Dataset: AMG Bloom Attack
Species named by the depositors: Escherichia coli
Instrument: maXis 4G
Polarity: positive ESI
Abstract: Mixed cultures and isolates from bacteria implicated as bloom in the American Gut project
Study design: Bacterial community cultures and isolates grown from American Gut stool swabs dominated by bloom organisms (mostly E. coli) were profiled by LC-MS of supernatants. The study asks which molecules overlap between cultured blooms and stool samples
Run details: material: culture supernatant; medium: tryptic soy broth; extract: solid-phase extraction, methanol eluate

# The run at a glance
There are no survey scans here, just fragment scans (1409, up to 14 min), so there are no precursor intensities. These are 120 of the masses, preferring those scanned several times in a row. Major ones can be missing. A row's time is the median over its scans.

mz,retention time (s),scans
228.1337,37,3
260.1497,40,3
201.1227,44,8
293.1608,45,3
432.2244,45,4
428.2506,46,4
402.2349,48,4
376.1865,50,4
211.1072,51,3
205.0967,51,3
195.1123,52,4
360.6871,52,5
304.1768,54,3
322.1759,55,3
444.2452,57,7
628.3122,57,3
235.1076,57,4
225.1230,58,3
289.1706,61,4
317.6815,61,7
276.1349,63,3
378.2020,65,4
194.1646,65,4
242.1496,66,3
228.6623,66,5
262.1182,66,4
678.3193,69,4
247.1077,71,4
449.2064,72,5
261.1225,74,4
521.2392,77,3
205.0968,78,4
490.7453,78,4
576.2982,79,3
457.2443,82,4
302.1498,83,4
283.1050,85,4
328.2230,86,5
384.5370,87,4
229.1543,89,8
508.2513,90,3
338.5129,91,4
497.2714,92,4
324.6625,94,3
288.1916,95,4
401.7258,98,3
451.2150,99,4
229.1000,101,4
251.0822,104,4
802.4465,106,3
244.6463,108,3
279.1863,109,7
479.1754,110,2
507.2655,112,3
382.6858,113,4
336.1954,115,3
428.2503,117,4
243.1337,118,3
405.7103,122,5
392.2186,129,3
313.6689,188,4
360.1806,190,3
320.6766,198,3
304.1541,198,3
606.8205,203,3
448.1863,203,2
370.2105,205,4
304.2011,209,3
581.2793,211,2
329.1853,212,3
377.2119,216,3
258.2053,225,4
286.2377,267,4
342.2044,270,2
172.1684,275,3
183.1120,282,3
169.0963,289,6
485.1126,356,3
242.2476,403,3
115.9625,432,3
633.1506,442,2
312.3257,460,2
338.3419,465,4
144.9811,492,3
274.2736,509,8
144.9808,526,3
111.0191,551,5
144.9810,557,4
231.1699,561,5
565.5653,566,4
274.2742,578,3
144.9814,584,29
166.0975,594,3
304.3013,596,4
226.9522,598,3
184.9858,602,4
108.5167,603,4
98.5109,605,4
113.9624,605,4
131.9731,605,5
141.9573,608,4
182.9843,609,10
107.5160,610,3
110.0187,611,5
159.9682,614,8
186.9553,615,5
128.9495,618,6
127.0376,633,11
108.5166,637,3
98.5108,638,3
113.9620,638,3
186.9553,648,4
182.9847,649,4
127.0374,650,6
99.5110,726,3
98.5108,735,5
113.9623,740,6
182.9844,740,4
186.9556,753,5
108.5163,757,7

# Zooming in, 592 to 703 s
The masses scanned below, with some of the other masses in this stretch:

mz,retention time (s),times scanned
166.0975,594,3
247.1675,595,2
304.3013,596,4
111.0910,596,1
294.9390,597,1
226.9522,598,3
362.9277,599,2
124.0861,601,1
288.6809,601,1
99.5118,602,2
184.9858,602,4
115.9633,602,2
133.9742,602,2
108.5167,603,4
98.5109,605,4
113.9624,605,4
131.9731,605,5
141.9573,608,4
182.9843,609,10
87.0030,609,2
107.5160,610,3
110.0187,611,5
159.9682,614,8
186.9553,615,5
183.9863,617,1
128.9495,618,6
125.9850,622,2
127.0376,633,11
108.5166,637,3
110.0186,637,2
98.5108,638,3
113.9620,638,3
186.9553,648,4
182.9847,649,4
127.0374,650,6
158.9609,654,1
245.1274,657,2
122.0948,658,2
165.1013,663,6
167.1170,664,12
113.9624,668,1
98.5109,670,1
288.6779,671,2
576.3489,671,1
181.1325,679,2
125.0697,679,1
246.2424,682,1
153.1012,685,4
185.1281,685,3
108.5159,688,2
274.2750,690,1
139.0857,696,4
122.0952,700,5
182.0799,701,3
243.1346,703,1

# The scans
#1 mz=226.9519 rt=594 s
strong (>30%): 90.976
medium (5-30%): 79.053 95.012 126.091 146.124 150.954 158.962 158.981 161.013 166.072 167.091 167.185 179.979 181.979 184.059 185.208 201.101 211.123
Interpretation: Reads as salt cluster ion. This scan alone may not settle the call. Estimated probability 0.95.

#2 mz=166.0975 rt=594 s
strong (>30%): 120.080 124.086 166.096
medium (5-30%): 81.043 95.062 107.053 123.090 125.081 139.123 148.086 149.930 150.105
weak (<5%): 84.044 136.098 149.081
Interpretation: Ion C8H12N3O+, likely [M+H]+ of C8H11N3O; structure open. Estimated probability 0.85.
Assigned peaks:
  81.043 C4H5N2+ (loss of C4H7NO)
  84.044 C4H6NO+ (loss of C4H6N2)
  123.090 C7H11N2+ (loss of HNCO)
  124.086 C6H10N3+ (loss of C2H2O)
  148.086 C8H10N3+ (loss of H2O)
  166.096 precursor

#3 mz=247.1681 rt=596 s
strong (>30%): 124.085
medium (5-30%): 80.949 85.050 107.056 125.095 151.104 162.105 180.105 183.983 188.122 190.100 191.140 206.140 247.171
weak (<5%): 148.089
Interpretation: Tentative composition C12H19N6+. This scan alone may not settle the call. Estimated probability 0.90.
Assigned peaks:
  124.085 C6H10N3+
  206.140 C10H16N5+ (loss of C2H3N)

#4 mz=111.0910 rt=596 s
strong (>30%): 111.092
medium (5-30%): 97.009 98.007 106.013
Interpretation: Tentative composition C6H11N2+. This scan alone may not settle the call.

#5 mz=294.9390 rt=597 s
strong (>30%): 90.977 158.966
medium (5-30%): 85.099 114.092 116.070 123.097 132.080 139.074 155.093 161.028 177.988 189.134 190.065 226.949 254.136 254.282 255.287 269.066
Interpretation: Fragments with one fitting formula: 85.099 C6H13+.

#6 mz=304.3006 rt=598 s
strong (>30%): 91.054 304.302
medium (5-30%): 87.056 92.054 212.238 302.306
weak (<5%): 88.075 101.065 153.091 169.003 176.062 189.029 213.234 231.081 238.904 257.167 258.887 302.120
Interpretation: Losses from the precursor: C3H9NO2 to 213.234. Fragments with one fitting formula: 91.054 C7H7+, 88.075 C4H10NO+, 87.056 C3H7N2O+.

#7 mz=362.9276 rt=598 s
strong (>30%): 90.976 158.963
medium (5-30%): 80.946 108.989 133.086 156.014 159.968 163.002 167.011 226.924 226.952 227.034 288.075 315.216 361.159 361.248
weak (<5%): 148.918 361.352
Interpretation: Reads as salt cluster ion. Estimated probability 0.80.

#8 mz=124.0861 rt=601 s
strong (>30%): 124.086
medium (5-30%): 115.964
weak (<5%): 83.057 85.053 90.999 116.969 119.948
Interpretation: Tentative composition C6H10N3+. This scan alone may not settle the call.

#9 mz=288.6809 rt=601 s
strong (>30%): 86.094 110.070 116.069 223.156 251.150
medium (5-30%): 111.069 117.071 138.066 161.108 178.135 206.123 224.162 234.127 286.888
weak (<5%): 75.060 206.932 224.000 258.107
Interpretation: Fragments with one fitting formula: 86.094 C5H12N+.

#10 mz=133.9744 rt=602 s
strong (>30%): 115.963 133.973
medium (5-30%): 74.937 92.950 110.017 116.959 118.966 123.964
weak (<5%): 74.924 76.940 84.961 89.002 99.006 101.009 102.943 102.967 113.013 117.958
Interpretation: Reads as inorganic or metal-containing ion. Estimated probability 0.80.

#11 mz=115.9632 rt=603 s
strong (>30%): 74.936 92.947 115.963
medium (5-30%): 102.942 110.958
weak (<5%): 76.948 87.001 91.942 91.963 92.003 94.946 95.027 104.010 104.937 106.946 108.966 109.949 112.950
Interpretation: Reads as inorganic or metal-containing ion. Estimated probability 0.80.

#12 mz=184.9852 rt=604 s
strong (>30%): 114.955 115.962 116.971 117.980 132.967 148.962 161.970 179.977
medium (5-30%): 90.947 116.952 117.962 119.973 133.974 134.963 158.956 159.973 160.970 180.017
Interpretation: Reads as inorganic or metal-containing ion. Estimated probability 0.80.

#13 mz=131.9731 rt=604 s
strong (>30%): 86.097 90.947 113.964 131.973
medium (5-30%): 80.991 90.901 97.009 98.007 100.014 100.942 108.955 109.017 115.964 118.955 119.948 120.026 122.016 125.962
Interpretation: Reads as inorganic or metal-containing ion. Estimated probability 0.80.

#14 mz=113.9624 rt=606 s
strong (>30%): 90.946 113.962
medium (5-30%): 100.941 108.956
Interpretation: Reads as inorganic or metal-containing ion. This scan alone may not settle the call. Estimated probability 0.76.

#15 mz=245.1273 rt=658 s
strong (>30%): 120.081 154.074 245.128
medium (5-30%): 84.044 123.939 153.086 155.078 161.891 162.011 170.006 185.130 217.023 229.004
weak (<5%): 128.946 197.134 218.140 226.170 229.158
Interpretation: Tentatively cyclo(L-Phe-D-Pro), O=C1NC(Cc2ccccc2)C(=O)N2CCCC12 or a related isomer (C14H16N2O2, [M+H]+).

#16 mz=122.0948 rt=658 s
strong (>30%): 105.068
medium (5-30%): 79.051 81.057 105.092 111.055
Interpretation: Ion C8H12N+, likely [M+H]+ of C8H11N; structure open. Estimated probability 0.79.
Assigned peaks:
  105.068 C8H9+ (loss of NH3)
Candidates for C8H11N [M+H]+, with the chance of each:
  Phenethylamine, NCCc1ccccc1 0.09
  2,6-Xylidine, Cc1cccc(C)c1N 0.07
  2,3-Xylidine, Cc1cccc(N)c1C 0.04
  (2-methylphenyl)methanamine, Cc1ccccc1CN 0.04
  other 0.76

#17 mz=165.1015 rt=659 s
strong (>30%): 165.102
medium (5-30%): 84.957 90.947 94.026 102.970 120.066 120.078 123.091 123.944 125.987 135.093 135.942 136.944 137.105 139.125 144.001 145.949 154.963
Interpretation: Tentative composition C9H13N2O+. This scan alone may not settle the call.

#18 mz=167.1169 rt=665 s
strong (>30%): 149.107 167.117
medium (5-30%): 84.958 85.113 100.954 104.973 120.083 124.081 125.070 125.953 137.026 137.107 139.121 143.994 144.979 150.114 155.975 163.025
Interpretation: Tentative composition C9H15N2O+. This scan alone may not settle the call.

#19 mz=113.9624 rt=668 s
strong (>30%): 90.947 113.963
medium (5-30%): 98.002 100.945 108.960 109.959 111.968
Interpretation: Likely iron adduct ion: FeC2H4NO+. This scan alone may not settle the call. Estimated probability 0.94.

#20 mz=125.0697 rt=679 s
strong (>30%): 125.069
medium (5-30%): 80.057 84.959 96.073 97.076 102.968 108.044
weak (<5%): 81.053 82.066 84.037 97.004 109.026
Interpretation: Tentative composition C6H9N2O+. This scan alone may not settle the call.

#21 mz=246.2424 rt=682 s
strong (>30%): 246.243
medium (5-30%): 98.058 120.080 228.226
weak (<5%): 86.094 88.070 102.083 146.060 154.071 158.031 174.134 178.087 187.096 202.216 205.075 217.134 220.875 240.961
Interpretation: Tentative composition C14H32NO2+.

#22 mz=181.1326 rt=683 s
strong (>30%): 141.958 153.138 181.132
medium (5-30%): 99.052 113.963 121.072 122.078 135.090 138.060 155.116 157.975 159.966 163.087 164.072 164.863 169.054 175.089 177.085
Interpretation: Tentative composition C10H17N2O+. This scan alone may not settle the call.

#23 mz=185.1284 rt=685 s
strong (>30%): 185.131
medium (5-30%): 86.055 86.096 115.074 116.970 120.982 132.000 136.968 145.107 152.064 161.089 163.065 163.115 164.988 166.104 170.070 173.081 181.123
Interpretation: Fragments with one fitting formula: 86.096 C5H12N+.

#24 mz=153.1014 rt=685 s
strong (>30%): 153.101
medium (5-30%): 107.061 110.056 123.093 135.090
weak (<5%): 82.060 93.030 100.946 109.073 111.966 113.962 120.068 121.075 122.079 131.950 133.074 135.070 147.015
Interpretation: Ion C8H13N2O+, likely [M+H]+ of C8H12N2O; structure open.

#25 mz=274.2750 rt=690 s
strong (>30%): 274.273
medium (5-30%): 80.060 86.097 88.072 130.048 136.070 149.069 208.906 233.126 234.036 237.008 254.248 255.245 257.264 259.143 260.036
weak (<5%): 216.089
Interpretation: Tentative composition C16H36NO2+. This scan alone may not settle the call.

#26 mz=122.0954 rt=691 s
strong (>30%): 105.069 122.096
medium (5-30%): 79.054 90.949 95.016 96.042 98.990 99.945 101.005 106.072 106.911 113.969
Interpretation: The ion is C8H12N+. Estimated probability 0.97. Likely class: Benzene and substituted derivatives. This scan alone may not settle the call.
Assigned peaks:
  79.054 C6H7+ (loss of C2H5N)
  105.069 C8H9+ (loss of NH3)
  122.096 precursor

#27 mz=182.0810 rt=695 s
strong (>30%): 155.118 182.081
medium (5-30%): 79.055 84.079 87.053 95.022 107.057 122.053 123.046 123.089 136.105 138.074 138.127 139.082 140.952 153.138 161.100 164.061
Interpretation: Tentative composition C9H12NO3+. This scan alone may not settle the call.

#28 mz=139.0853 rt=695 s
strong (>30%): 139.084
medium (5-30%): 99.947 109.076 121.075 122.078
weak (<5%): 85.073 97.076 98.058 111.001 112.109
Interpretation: Ion C7H11N2O+, likely [M+H]+ of C7H10N2O; structure open. Estimated probability 0.82.
Assigned peaks:
  97.076 C5H9N2+ (loss of C2H2O)
  98.058 C5H8NO+ (loss of C2H3N)
  109.076 C6H9N2+ (loss of CH2O)
  121.075 C7H9N2+ (loss of H2O)
  139.084 precursor

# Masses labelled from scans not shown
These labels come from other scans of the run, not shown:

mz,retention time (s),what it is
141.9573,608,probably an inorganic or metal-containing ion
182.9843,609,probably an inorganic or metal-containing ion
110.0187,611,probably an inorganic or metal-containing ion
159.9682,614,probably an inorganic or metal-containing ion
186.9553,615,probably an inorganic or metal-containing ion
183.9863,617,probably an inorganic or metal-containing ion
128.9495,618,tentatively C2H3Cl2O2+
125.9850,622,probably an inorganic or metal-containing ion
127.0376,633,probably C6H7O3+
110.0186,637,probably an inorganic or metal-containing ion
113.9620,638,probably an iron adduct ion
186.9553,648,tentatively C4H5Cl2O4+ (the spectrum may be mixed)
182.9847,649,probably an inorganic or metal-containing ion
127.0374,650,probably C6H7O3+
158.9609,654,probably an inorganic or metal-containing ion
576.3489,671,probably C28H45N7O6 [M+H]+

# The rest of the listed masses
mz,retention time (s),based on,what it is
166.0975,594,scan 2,probably C8H11N3O [M+H]+
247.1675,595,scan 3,tentatively C12H19N6+
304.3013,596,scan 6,not assigned
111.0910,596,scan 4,tentatively C6H11N2+
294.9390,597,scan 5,not assigned
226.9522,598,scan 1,probably a salt cluster ion
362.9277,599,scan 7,probably a salt cluster ion
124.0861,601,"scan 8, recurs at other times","tentatively C6H10N3+ (perhaps background, or a peak's tail)"
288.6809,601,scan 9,not assigned
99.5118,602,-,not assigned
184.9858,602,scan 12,probably an inorganic or metal-containing ion
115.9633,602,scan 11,probably an inorganic or metal-containing ion
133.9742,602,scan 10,probably an inorganic or metal-containing ion
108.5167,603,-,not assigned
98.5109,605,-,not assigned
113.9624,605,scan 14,probably an inorganic or metal-containing ion
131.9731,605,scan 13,probably an inorganic or metal-containing ion
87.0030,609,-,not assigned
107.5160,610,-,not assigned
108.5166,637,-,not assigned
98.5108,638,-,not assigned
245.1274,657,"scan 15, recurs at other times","tentatively cyclo(L-Phe-D-Pro) or an isomer, C14H16N2O2 [M+H]+ (perhaps background, or a peak's tail)"
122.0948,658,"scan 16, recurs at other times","probably C8H11N [M+H]+ (perhaps background, or a peak's tail)"
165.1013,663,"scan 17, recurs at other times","tentatively C9H13N2O+ (perhaps background, or a peak's tail)"
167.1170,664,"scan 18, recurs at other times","tentatively C9H15N2O+ (perhaps background, or a peak's tail)"
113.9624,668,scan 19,probably an iron adduct ion
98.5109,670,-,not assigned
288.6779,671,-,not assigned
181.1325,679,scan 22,tentatively C10H17N2O+
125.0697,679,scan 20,tentatively C6H9N2O+
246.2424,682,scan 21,tentatively C14H32NO2+
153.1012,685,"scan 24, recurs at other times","probably C8H12N2O [M+H]+ (perhaps background, or a peak's tail)"
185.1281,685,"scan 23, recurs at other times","not assigned (perhaps background, or a peak's tail)"
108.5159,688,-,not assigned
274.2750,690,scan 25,tentatively C16H36NO2+
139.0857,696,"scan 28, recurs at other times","probably C7H10N2O [M+H]+ (perhaps background, or a peak's tail)"
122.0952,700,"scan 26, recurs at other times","probably C8H12N+ (perhaps background, or a peak's tail)"
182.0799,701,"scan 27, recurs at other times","tentatively C9H12NO3+ (perhaps background, or a peak's tail)"
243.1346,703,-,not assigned